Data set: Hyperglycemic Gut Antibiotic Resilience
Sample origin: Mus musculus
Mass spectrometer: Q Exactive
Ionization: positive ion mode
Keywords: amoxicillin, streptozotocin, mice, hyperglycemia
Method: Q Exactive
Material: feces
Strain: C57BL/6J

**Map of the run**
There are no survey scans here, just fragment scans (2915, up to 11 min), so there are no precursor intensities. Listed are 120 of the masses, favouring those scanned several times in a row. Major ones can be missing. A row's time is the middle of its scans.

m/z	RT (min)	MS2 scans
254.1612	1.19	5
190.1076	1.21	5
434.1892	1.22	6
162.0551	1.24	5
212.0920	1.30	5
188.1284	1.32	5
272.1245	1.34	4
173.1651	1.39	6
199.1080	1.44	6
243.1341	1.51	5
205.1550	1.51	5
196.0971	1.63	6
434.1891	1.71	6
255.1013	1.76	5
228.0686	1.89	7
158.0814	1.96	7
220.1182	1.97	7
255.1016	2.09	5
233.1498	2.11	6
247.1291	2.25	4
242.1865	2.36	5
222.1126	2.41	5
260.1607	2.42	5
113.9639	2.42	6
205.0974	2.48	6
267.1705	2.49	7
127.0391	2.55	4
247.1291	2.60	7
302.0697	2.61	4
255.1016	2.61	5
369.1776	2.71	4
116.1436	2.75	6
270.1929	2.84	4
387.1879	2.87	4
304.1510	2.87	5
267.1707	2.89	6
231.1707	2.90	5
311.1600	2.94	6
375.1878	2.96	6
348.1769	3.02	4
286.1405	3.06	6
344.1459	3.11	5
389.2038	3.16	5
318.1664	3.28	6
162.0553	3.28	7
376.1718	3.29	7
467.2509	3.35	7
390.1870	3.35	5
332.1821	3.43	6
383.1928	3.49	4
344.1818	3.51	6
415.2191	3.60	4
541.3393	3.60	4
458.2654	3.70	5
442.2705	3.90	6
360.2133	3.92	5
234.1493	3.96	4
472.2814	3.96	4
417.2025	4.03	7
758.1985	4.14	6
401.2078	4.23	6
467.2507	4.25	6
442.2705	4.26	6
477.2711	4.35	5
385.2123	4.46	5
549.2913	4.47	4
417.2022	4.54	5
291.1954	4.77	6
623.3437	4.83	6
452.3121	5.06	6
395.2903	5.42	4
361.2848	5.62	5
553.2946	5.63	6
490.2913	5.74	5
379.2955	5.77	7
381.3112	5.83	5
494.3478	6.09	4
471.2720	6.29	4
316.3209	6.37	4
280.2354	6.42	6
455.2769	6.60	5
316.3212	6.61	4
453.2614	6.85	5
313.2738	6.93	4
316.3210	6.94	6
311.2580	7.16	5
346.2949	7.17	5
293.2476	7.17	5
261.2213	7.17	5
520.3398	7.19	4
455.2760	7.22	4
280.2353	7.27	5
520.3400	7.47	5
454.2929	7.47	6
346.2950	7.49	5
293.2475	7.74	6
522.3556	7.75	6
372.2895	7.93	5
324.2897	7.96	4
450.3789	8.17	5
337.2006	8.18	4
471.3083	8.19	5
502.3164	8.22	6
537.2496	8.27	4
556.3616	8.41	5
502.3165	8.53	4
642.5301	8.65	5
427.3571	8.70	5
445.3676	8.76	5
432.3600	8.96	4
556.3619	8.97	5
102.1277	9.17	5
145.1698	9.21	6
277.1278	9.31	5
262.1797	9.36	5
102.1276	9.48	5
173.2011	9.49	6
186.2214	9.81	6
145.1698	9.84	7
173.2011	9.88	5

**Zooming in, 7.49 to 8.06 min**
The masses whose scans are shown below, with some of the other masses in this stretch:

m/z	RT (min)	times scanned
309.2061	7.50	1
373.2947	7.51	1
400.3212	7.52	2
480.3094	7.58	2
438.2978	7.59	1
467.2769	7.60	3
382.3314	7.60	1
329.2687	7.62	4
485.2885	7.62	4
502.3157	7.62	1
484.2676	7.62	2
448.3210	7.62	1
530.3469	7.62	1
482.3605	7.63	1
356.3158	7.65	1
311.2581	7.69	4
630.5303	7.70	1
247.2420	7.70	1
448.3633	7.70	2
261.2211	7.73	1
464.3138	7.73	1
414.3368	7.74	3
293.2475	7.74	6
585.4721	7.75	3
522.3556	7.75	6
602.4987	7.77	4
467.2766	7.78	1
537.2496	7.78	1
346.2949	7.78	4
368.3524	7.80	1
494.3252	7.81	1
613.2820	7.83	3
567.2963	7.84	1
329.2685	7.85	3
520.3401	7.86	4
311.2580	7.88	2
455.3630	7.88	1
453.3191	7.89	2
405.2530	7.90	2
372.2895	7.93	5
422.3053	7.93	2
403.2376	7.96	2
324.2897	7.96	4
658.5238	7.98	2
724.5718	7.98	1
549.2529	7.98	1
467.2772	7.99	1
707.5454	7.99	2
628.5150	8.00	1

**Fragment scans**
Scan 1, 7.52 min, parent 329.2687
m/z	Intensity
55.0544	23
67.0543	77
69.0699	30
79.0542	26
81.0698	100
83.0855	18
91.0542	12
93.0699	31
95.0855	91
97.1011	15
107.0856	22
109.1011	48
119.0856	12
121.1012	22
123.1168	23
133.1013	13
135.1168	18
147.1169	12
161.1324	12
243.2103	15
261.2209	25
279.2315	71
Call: Ion C19H37O4+, likely [M+H]+ of C19H36O4; structure open. Estimated probability 0.87.
Peak formulas, by exact mass:
m/z 55.0544 C4H7+
m/z 67.0543 C5H7+
m/z 69.0699 C5H9+
m/z 79.0542 C6H7+
m/z 81.0698 C6H9+
m/z 83.0855 C6H11+
m/z 91.0542 C7H7+
m/z 93.0699 C7H9+
m/z 95.0855 C7H11+
m/z 97.1011 C7H13+
m/z 107.0856 C8H11+
m/z 109.1011 C8H13+
m/z 119.0856 C9H11+
m/z 121.1012 C9H13+
m/z 123.1168 C9H15+
m/z 133.1013 C10H13+
m/z 135.1168 C10H15+
m/z 147.1169 C11H15+
m/z 161.1324 C12H17+
m/z 243.2103 C18H27+
m/z 261.2209 C18H29O+
m/z 279.2315 C18H31O2+

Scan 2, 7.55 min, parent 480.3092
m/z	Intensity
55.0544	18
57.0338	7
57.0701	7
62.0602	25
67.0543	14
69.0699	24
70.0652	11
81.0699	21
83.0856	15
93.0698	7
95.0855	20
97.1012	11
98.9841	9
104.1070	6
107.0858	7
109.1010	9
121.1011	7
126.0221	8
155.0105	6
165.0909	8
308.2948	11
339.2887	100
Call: lysophosphatidylethanolamine; LPE 18:1; C23H46NO7P; [M+H]+.
Peak formulas, by exact mass:
m/z 55.0544 C4H7+
m/z 57.0338 C3H5O+
m/z 57.0701 C4H9+
m/z 62.0602 C2H8NO+
m/z 67.0543 C5H7+
m/z 69.0699 C5H9+
m/z 70.0652 C4H8N+
m/z 81.0699 C6H9+
m/z 83.0856 C6H11+
m/z 93.0698 C7H9+
m/z 95.0855 C7H11+
m/z 97.1012 C7H13+
m/z 98.9841 H4O4P+
m/z 107.0858 C8H11+
m/z 109.1010 C8H13+
m/z 121.1011 C9H13+
m/z 155.0105 C3H8O5P+
m/z 165.0909 C10H13O2+
m/z 308.2948 C20H38NO+ (C3H9O6P lost)
m/z 339.2887 C21H39O3+ (C2H8NO4P lost)

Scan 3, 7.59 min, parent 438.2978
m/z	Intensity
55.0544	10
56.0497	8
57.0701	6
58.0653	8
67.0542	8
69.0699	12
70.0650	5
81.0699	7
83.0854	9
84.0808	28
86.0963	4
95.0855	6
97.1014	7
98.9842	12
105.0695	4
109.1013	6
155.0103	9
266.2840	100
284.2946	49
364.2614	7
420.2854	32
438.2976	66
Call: Tentative: LPE O-16:1 (C21H44NO6P, [M+H]+). (ether lysophosphatidylethanolamine).
Peak formulas, by exact mass:
m/z 81.0699 C6H9+
m/z 83.0854 C6H11+
m/z 84.0808 C5H10N+
m/z 95.0855 C7H11+
m/z 97.1014 C7H13+
m/z 98.9842 H4O4P+
m/z 155.0103 C3H8O5P+
m/z 266.2840 C18H36N+ (C3H9O6P lost)
m/z 284.2946 C18H38NO+ (C3H7O5P lost)
m/z 364.2614 C18H39NO4P+ (C3H6O2 lost)
m/z 420.2854 C21H43NO5P+ (H2O lost)
m/z 438.2976 C21H45NO6P+ (precursor)

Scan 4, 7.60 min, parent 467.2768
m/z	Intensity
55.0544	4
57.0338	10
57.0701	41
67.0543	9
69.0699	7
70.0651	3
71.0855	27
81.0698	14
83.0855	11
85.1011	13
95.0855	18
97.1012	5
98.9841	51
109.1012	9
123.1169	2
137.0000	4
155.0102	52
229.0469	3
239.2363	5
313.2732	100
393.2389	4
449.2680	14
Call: Best ion formula, uncertain: C22H44O8P+. Estimated probability 0.68.
Peak formulas, by exact mass:
m/z 55.0544 C4H7+
m/z 57.0338 C3H5O+
m/z 57.0701 C4H9+
m/z 67.0543 C5H7+
m/z 69.0699 C5H9+
m/z 71.0855 C5H11+
m/z 81.0698 C6H9+
m/z 83.0855 C6H11+
m/z 85.1011 C6H13+
m/z 95.0855 C7H11+
m/z 97.1012 C7H13+
m/z 98.9841 H4O4P+
m/z 109.1012 C8H13+
m/z 155.0102 C3H8O5P+
m/z 239.2363 C16H31O+
m/z 313.2732 C19H37O3+ (C3H7O5P lost)
m/z 449.2680 C22H42O7P+ (H2O lost)

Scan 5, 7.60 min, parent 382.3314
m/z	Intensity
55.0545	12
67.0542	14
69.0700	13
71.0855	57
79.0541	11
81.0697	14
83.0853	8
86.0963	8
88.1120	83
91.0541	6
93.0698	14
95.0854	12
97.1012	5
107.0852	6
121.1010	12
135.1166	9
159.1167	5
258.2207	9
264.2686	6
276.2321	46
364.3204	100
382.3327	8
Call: Ion C23H44NO3+, likely [M+H]+ of C23H43NO3; structure open. Estimated probability 0.83.
Peak formulas, by exact mass:
m/z 55.0545 C4H7+
m/z 67.0542 C5H7+
m/z 69.0700 C5H9+
m/z 71.0855 C5H11+
m/z 79.0541 C6H7+
m/z 81.0697 C6H9+
m/z 83.0853 C6H11+
m/z 86.0963 C5H12N+
m/z 88.1120 C5H14N+
m/z 91.0541 C7H7+
m/z 93.0698 C7H9+
m/z 95.0854 C7H11+
m/z 97.1012 C7H13+
m/z 107.0852 C8H11+
m/z 121.1010 C9H13+
m/z 135.1166 C10H15+
m/z 159.1167 C12H15+
m/z 264.2686 C18H34N+ (C5H10O3 lost)
m/z 364.3204 C23H42NO2+ (H2O lost)
m/z 382.3327 C23H44NO3+ (precursor)

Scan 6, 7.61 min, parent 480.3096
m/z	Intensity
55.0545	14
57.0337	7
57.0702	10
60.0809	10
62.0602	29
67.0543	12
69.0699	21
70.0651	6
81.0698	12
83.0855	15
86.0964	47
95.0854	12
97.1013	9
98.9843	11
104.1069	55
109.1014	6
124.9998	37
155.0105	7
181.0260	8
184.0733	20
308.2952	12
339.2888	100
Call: Composition C23H47NO7P+; not identified further. Estimated probability 1.00.
Peak formulas, by exact mass:
m/z 55.0545 C4H7+
m/z 57.0337 C3H5O+
m/z 57.0702 C4H9+
m/z 60.0809 C3H10N+
m/z 62.0602 C2H8NO+
m/z 67.0543 C5H7+
m/z 69.0699 C5H9+
m/z 70.0651 C4H8N+
m/z 81.0698 C6H9+
m/z 83.0855 C6H11+
m/z 86.0964 C5H12N+
m/z 95.0854 C7H11+
m/z 97.1013 C7H13+
m/z 98.9843 H4O4P+
m/z 104.1069 C5H14NO+
m/z 109.1014 C8H13+
m/z 124.9998 C2H6O4P+
m/z 155.0105 C3H8O5P+
m/z 181.0260 C5H10O5P+
m/z 184.0733 C5H15NO4P+
m/z 308.2952 C20H38NO+ (C3H9O6P lost)
m/z 339.2888 C21H39O3+ (C2H8NO4P lost)

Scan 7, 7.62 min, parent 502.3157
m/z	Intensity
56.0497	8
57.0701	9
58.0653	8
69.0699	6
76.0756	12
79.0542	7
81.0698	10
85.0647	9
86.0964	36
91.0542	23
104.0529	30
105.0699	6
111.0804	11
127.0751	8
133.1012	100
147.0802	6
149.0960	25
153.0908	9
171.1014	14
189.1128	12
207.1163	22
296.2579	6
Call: Best ion formula, uncertain: C29H44NO6+. Estimated probability 0.87.
Peak formulas, by exact mass:
m/z 57.0701 C4H9+
m/z 69.0699 C5H9+
m/z 79.0542 C6H7+
m/z 81.0698 C6H9+
m/z 85.0647 C5H9O+
m/z 91.0542 C7H7+
m/z 105.0699 C8H9+
m/z 111.0804 C7H11O+
m/z 127.0751 C7H11O2+
m/z 133.1012 C10H13+
m/z 147.0802 C10H11O+
m/z 149.0960 C10H13O+
m/z 153.0908 C9H13O2+
m/z 171.1014 C9H15O3+
m/z 189.1128 C9H17O4+
m/z 207.1163 C16H15+
m/z 296.2579 C18H34NO2+

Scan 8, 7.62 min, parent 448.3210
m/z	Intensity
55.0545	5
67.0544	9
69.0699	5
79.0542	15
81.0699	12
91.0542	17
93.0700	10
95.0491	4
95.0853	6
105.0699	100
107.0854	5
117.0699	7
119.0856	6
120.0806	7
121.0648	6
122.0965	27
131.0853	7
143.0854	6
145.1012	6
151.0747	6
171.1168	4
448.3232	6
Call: Ion C30H42NO2+, likely [M+H]+ of C30H41NO2; structure open. Estimated probability 0.80. Class: Fatty Acyls.
Peak formulas, by exact mass:
m/z 55.0545 C4H7+
m/z 67.0544 C5H7+
m/z 69.0699 C5H9+
m/z 79.0542 C6H7+
m/z 81.0699 C6H9+
m/z 91.0542 C7H7+
m/z 93.0700 C7H9+
m/z 95.0853 C7H11+
m/z 105.0699 C8H9+
m/z 107.0854 C8H11+
m/z 117.0699 C9H9+
m/z 119.0856 C9H11+
m/z 120.0806 C8H10N+
m/z 121.0648 C8H9O+
m/z 122.0965 C8H12N+
m/z 131.0853 C10H11+
m/z 143.0854 C11H11+
m/z 145.1012 C11H13+
m/z 151.0747 C9H11O2+
m/z 448.3232 C30H42NO2+ (precursor)

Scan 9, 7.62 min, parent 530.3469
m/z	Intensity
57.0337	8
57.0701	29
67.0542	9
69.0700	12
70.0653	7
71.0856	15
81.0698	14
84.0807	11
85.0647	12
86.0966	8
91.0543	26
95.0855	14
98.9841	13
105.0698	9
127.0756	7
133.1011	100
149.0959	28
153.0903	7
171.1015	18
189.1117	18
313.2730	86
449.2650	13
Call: Ion C31H48NO6+, likely [M+NH4]+ of C31H44O6; structure open. Estimated probability 0.85. Class: Benzene and substituted derivatives.
Peak formulas, by exact mass:
m/z 57.0337 C3H5O+
m/z 57.0701 C4H9+
m/z 67.0542 C5H7+
m/z 69.0700 C5H9+
m/z 71.0856 C5H11+
m/z 81.0698 C6H9+
m/z 85.0647 C5H9O+
m/z 91.0543 C7H7+
m/z 95.0855 C7H11+
m/z 105.0698 C8H9+
m/z 127.0756 C7H11O2+
m/z 133.1011 C10H13+
m/z 149.0959 C10H13O+
m/z 153.0903 C9H13O2+
m/z 171.1015 C9H15O3+
m/z 189.1117 C9H17O4+
m/z 313.2730 C19H37O3+

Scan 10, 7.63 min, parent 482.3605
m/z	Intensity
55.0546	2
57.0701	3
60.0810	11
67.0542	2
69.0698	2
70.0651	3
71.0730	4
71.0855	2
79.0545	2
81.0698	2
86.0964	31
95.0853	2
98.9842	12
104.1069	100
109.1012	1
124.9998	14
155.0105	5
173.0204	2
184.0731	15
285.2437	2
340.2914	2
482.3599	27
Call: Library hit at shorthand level: LPC O-16:0 | C24H52NO6P | [M+H]+. Compound class: ether lysophosphatidylcholine.
Peak formulas, by exact mass:
m/z 57.0701 C4H9+
m/z 60.0810 C3H10N+
m/z 71.0855 C5H11+
m/z 86.0964 C5H12N+
m/z 104.1069 C5H14NO+
m/z 124.9998 C2H6O4P+
m/z 184.0731 C5H15NO4P+
m/z 482.3599 C24H53NO6P+ (precursor)

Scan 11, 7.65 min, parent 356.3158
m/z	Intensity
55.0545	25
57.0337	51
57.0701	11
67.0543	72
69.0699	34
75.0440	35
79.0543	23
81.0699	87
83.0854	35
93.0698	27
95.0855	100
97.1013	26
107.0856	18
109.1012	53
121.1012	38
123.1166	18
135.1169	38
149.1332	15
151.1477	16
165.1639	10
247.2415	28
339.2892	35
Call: Ion C21H42NO3+, likely [M+NH4]+ of C21H38O3; structure open. Estimated probability 0.81.
Peak formulas, by exact mass:
m/z 55.0545 C4H7+
m/z 57.0337 C3H5O+
m/z 57.0701 C4H9+
m/z 67.0543 C5H7+
m/z 69.0699 C5H9+
m/z 75.0440 C3H7O2+
m/z 79.0543 C6H7+
m/z 81.0699 C6H9+
m/z 83.0854 C6H11+
m/z 93.0698 C7H9+
m/z 95.0855 C7H11+
m/z 97.1013 C7H13+
m/z 107.0856 C8H11+
m/z 109.1012 C8H13+
m/z 121.1012 C9H13+
m/z 123.1166 C9H15+
m/z 135.1169 C10H15+
m/z 149.1332 C11H17+
m/z 151.1477 C11H19+
m/z 165.1639 C12H21+ (C9H21NO3 lost)
m/z 247.2415 C18H31+
m/z 339.2892 C21H39O3+ (NH3 lost)

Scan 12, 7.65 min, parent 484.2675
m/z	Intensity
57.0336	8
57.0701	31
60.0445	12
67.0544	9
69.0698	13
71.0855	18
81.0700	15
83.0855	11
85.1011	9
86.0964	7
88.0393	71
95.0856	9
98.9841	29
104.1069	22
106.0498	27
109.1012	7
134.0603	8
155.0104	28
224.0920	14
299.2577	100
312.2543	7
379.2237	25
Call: A weak lead: LPS 15:0, C21H42NO9P, [M+H]+. Estimated probability 0.59.
Peak formulas, by exact mass:
m/z 57.0336 C3H5O+
m/z 57.0701 C4H9+
m/z 60.0445 C2H6NO+
m/z 67.0544 C5H7+
m/z 69.0698 C5H9+
m/z 71.0855 C5H11+
m/z 81.0700 C6H9+
m/z 83.0855 C6H11+
m/z 85.1011 C6H13+
m/z 86.0964 C5H12N+
m/z 88.0393 C3H6NO2+
m/z 95.0856 C7H11+
m/z 98.9841 H4O4P+
m/z 104.1069 C5H14NO+
m/z 106.0498 C3H8NO3+
m/z 109.1012 C8H13+
m/z 134.0603 C8H8NO+
m/z 155.0104 C3H8O5P+
m/z 224.0920 C11H14NO4+
m/z 299.2577 C18H35O3+ (C3H8NO6P lost)
m/z 312.2543 C18H34NO3+ (C3H9O6P lost)
m/z 379.2237 C18H36O6P+ (C3H7NO3 lost)

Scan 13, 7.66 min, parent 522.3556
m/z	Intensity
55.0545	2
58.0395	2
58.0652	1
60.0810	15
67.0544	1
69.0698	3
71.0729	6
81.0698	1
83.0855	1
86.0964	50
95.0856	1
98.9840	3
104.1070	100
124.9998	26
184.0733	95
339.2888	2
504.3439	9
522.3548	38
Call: LPC 18:1, C26H52NO7P, [M+H]+; lysophosphatidylcholine by its class-specific fragments. The chain is known only by its carbons and double bonds.
Peak formulas, by exact mass:
m/z 60.0810 C3H10N+
m/z 86.0964 C5H12N+
m/z 104.1070 C5H14NO+
m/z 124.9998 C2H6O4P+
m/z 184.0733 C5H15NO4P+
m/z 504.3439 C26H51NO6P+ (H2O lost)
m/z 522.3548 C26H53NO7P+ (precursor)

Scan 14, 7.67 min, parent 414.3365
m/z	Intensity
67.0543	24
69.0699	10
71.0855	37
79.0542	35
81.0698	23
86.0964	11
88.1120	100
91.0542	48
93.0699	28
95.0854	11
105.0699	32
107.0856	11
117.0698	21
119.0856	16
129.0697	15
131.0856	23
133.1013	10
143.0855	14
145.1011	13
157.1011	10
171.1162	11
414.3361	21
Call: Ion C27H44NO2+, likely [M+H]+ of C27H43NO2; structure open. Estimated probability 0.71.
Peak formulas, by exact mass:
m/z 67.0543 C5H7+
m/z 69.0699 C5H9+
m/z 71.0855 C5H11+
m/z 79.0542 C6H7+
m/z 81.0698 C6H9+
m/z 86.0964 C5H12N+
m/z 88.1120 C5H14N+
m/z 91.0542 C7H7+
m/z 93.0699 C7H9+
m/z 95.0854 C7H11+
m/z 105.0699 C8H9+
m/z 107.0856 C8H11+
m/z 117.0698 C9H9+
m/z 119.0856 C9H11+
m/z 129.0697 C10H9+
m/z 131.0856 C10H11+
m/z 133.1013 C10H13+
m/z 143.0855 C11H11+
m/z 145.1011 C11H13+
m/z 157.1011 C12H13+
m/z 171.1162 C13H15+
m/z 414.3361 C27H44NO2+ (precursor)

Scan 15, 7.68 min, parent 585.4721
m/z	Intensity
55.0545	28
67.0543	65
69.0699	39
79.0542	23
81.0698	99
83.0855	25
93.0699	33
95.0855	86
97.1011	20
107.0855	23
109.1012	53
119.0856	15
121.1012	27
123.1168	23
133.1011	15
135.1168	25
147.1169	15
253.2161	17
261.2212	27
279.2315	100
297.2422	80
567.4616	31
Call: Best ion formula, uncertain: C34H65O7+.
Peak formulas, by exact mass:
m/z 55.0545 C4H7+
m/z 67.0543 C5H7+
m/z 69.0699 C5H9+
m/z 79.0542 C6H7+
m/z 81.0698 C6H9+
m/z 83.0855 C6H11+
m/z 93.0699 C7H9+
m/z 95.0855 C7H11+
m/z 97.1011 C7H13+
m/z 107.0855 C8H11+
m/z 109.1012 C8H13+
m/z 119.0856 C9H11+
m/z 121.1012 C9H13+
m/z 123.1168 C9H15+
m/z 133.1011 C10H13+
m/z 135.1168 C10H15+
m/z 147.1169 C11H15+
m/z 253.2161 C16H29O2+
m/z 261.2212 C18H29O+
m/z 279.2315 C18H31O2+
m/z 297.2422 C18H33O3+
m/z 567.4616 C34H63O6+ (H2O lost)

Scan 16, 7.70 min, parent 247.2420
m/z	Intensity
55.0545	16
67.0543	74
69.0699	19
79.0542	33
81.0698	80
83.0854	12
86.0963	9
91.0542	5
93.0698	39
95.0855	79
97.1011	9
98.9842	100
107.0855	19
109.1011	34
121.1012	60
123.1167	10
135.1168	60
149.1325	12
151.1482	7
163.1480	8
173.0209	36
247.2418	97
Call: Composition C18H31+; not identified further. Estimated probability 0.94.
Peak formulas, by exact mass:
m/z 55.0545 C4H7+ (C14H24 lost)
m/z 67.0543 C5H7+ (C13H24 lost)
m/z 69.0699 C5H9+ (C13H22 lost)
m/z 79.0542 C6H7+ (C12H24 lost)
m/z 81.0698 C6H9+ (C12H22 lost)
m/z 83.0854 C6H11+ (C12H20 lost)
m/z 91.0542 C7H7+ (C11H24 lost)
m/z 93.0698 C7H9+ (C11H22 lost)
m/z 95.0855 C7H11+ (C11H20 lost)
m/z 97.1011 C7H13+ (C11H18 lost)
m/z 107.0855 C8H11+ (C10H20 lost)
m/z 109.1011 C8H13+ (C10H18 lost)
m/z 121.1012 C9H13+ (C9H18 lost)
m/z 123.1167 C9H15+ (C9H16 lost)
m/z 135.1168 C10H15+ (C8H16 lost)
m/z 149.1325 C11H17+ (C7H14 lost)
m/z 151.1482 C11H19+ (C7H12 lost)
m/z 163.1480 C12H19+ (C6H12 lost)
m/z 247.2418 C18H31+ (precursor)

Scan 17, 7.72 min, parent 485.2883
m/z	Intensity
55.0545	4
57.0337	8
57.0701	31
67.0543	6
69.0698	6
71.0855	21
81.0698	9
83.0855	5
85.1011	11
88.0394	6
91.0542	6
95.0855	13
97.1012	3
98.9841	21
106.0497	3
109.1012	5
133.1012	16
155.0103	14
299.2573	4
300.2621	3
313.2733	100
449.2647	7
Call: A weak lead: LPG 16:0, C22H45O9P, [M+H]+. Estimated probability 0.65.
Peak formulas, by exact mass:
m/z 57.0337 C3H5O+
m/z 57.0701 C4H9+
m/z 67.0543 C5H7+
m/z 69.0698 C5H9+
m/z 71.0855 C5H11+
m/z 81.0698 C6H9+
m/z 83.0855 C6H11+
m/z 85.1011 C6H13+
m/z 91.0542 C7H7+
m/z 95.0855 C7H11+
m/z 98.9841 H4O4P+
m/z 109.1012 C8H13+
m/z 133.1012 C10H13+
m/z 155.0103 C3H8O5P+
m/z 299.2573 C18H35O3+ (C4H11O6P lost)
m/z 313.2733 C19H37O3+ (C3H9O6P lost)
m/z 449.2647 C22H42O7P+ (2 H2O lost)

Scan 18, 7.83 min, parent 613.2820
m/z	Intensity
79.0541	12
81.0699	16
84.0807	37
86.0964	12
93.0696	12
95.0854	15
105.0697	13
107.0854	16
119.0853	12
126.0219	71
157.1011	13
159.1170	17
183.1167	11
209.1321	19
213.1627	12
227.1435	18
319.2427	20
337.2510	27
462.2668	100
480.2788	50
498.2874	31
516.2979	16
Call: Composition C26H49N2O10S2+; not identified further. Estimated probability 0.97.
Peak formulas, by exact mass:
m/z 79.0541 C6H7+
m/z 81.0699 C6H9+
m/z 84.0807 C5H10N+
m/z 86.0964 C5H12N+
m/z 93.0696 C7H9+
m/z 95.0854 C7H11+
m/z 105.0697 C8H9+
m/z 107.0854 C8H11+
m/z 119.0853 C9H11+
m/z 126.0219 C2H8NO3S+
m/z 157.1011 C12H13+
m/z 159.1170 C12H15+
m/z 183.1167 C14H15+
m/z 227.1435 C16H19O+
m/z 516.2979 C26H46NO7S+ (H3NO3S lost)

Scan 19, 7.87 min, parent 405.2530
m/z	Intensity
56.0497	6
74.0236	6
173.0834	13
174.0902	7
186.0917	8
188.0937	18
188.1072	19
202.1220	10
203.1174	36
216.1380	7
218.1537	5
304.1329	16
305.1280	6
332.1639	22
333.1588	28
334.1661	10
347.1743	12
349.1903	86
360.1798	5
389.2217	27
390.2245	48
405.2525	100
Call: Best ion formula, uncertain: C26H33N2O2+. Estimated probability 0.64.
Peak formulas, by exact mass:
m/z 56.0497 C3H6N+
m/z 74.0236 C2H4NO2+
m/z 173.0834 C11H11NO+•
m/z 186.0917 C12H12NO+
m/z 188.0937 C11H12N2O+•
m/z 188.1072 C12H14NO+
m/z 202.1220 C13H16NO+
m/z 203.1174 C12H15N2O+
m/z 216.1380 C14H18NO+ (C12H15NO lost)
m/z 218.1537 C14H20NO+ (C12H13NO lost)
m/z 304.1329 C20H18NO2+ (C6H15N lost)
m/z 305.1280 C19H17N2O2+ (C7H16 lost)
m/z 332.1639 C22H22NO2+ (C4H11N lost)
m/z 333.1588 C21H21N2O2+ (C5H12 lost)
m/z 334.1661 C21H22N2O2+•
m/z 347.1743 C22H23N2O2+ (C4H10 lost)
m/z 349.1903 C22H25N2O2+ (C4H8 lost)
m/z 389.2217 C25H29N2O2+ (CH4 lost)
m/z 405.2525 C26H33N2O2+ (precursor)
Possible structures for C26H32N2O2 [M+H]+ (probability):
CCOc1ccc2c(c1)C(C)=CC(C)(C)N2c1cc(O)cc2c1NC(C)(C)C=C2C: 0.17
not listed: 0.83

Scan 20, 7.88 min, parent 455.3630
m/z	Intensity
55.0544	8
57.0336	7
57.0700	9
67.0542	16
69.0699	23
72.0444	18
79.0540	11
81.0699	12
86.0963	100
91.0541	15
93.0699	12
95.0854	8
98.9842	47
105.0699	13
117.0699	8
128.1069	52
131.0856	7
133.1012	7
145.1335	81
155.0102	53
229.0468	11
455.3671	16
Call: Best ion formula, uncertain: C29H47N2O2+. Estimated probability 0.86.
Peak formulas, by exact mass:
m/z 55.0544 C4H7+
m/z 57.0336 C3H5O+
m/z 57.0700 C4H9+
m/z 67.0542 C5H7+
m/z 69.0699 C5H9+
m/z 72.0444 C3H6NO+
m/z 79.0540 C6H7+
m/z 81.0699 C6H9+
m/z 86.0963 C5H12N+
m/z 91.0541 C7H7+
m/z 93.0699 C7H9+
m/z 95.0854 C7H11+
m/z 105.0699 C8H9+
m/z 117.0699 C9H9+
m/z 128.1069 C7H14NO+
m/z 131.0856 C10H11+
m/z 133.1012 C10H13+
m/z 145.1335 C7H17N2O+
m/z 455.3671 C29H47N2O2+ (precursor)

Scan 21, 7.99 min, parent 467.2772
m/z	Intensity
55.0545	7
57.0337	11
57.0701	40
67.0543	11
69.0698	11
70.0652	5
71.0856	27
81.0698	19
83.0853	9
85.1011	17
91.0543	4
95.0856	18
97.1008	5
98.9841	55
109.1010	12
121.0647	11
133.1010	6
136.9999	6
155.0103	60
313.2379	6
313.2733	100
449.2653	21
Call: Best ion formula, uncertain: C22H44O8P+. Estimated probability 0.68.
Peak formulas, by exact mass:
m/z 55.0545 C4H7+
m/z 57.0337 C3H5O+
m/z 57.0701 C4H9+
m/z 67.0543 C5H7+
m/z 69.0698 C5H9+
m/z 71.0856 C5H11+
m/z 81.0698 C6H9+
m/z 83.0853 C6H11+
m/z 85.1011 C6H13+
m/z 91.0543 C7H7+
m/z 95.0856 C7H11+
m/z 97.1008 C7H13+
m/z 98.9841 H4O4P+
m/z 109.1010 C8H13+
m/z 121.0647 C8H9O+
m/z 133.1010 C10H13+
m/z 136.9999 C3H6O4P+
m/z 155.0103 C3H8O5P+
m/z 313.2379 C18H33O4+ (C4H11O4P lost)
m/z 313.2733 C19H37O3+ (C3H7O5P lost)
m/z 449.2653 C22H42O7P+ (H2O lost)

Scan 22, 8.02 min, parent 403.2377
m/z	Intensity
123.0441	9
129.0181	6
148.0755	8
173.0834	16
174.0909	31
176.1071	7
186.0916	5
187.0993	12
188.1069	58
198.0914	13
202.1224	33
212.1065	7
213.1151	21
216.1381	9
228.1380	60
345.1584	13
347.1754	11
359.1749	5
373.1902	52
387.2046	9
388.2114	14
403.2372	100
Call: The ion at 202.1224 would be the monomer if this is a proton-bound dimer. Losses from the precursor: C4H8 to 347.1754. Ranked ion formulas (unconfirmed): C26H31N2O2+, score 0.73. Top candidate: [M+H]+ of C26H30N2O2. If C26H31N2O2+: assigned ions: 373.1902 C24H25N2O2+, 359.1749 C23H23N2O2+, 347.1754 C22H23N2O2+, 345.1584 C22H21N2O2+, 228.1380 C15H18NO+, 216.1381 C14H18NO+, 212.1065 C14H14NO+, 202.1224 C13H16NO+, 198.0914 C13H12NO+, 188.1069 C12H14NO+, 186.0916 C12H12NO+, 176.1071 C11H14NO+, 174.0909 C11H12NO+, 148.0755 C9H10NO+, 123.0441 C7H7O2+.

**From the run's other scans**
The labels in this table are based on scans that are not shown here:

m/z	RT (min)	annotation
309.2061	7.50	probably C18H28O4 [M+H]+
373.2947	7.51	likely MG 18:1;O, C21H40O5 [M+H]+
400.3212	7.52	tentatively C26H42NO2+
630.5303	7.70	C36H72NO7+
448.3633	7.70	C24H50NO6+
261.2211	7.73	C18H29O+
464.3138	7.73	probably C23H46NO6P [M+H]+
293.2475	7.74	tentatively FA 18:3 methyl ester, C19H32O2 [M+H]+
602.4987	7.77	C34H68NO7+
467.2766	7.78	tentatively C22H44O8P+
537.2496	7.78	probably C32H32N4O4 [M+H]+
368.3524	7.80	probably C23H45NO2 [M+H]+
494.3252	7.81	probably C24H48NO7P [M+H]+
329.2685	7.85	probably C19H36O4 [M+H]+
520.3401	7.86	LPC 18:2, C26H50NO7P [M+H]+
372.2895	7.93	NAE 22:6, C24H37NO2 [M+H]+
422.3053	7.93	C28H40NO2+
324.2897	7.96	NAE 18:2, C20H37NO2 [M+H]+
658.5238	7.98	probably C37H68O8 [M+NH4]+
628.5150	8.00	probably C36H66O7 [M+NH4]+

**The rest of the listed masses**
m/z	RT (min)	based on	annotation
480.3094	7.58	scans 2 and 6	LPE 18:1, C23H46NO7P [M+H]+
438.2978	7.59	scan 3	tentatively LPE O-16:1 or an isomer, C21H44NO6P [M+H]+
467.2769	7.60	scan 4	tentatively C22H44O8P+
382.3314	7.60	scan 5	probably C23H43NO3 [M+H]+
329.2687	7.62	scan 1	probably C19H36O4 [M+H]+
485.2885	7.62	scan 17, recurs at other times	tentatively LPG 16:0, C22H45O9P [M+H]+ (perhaps background, or a peak's tail)
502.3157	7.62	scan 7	tentatively C29H44NO6+
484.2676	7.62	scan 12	tentatively LPS 15:0, C21H42NO9P [M+H]+
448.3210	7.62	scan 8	probably C30H41NO2 [M+H]+
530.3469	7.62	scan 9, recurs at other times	probably C31H44O6 [M+NH4]+ (perhaps background, or a peak's tail)
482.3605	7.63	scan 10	putatively LPC O-16:0, C24H52NO6P [M+H]+
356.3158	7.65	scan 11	probably C21H38O3 [M+NH4]+
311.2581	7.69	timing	probably [M+H-H2O]+ of the molecule that gives 329.2687 (C19H36O4)
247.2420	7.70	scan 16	C18H31+
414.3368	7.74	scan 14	probably C27H43NO2 [M+H]+
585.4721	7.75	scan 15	tentatively C34H65O7+
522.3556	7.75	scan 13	LPC 18:1, C26H52NO7P [M+H]+
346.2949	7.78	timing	probably [M+NH4]+ of the molecule that gives 329.2685 (C19H36O4)
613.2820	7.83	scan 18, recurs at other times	C26H49N2O10S2+ (perhaps background, or a peak's tail)
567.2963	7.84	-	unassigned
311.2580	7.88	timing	probably [M+H-H2O]+ of the molecule that gives 329.2685 (C19H36O4)
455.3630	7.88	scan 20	tentatively C29H47N2O2+
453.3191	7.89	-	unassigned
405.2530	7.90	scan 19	tentatively C26H33N2O2+
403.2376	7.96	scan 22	unassigned
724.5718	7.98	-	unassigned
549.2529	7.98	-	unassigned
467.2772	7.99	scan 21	tentatively C22H44O8P+
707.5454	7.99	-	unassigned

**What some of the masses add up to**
- At 7.62 min, 2 masses probably come from one molecule, C19H36O4: 329.2687 [M+H]+ and 311.2581 [M+H-H2O]+.
- At 7.85 min, 3 masses probably come from one molecule, C19H36O4: 329.2685 [M+H]+, 346.2949 [M+NH4]+ and 311.2580 [M+H-H2O]+.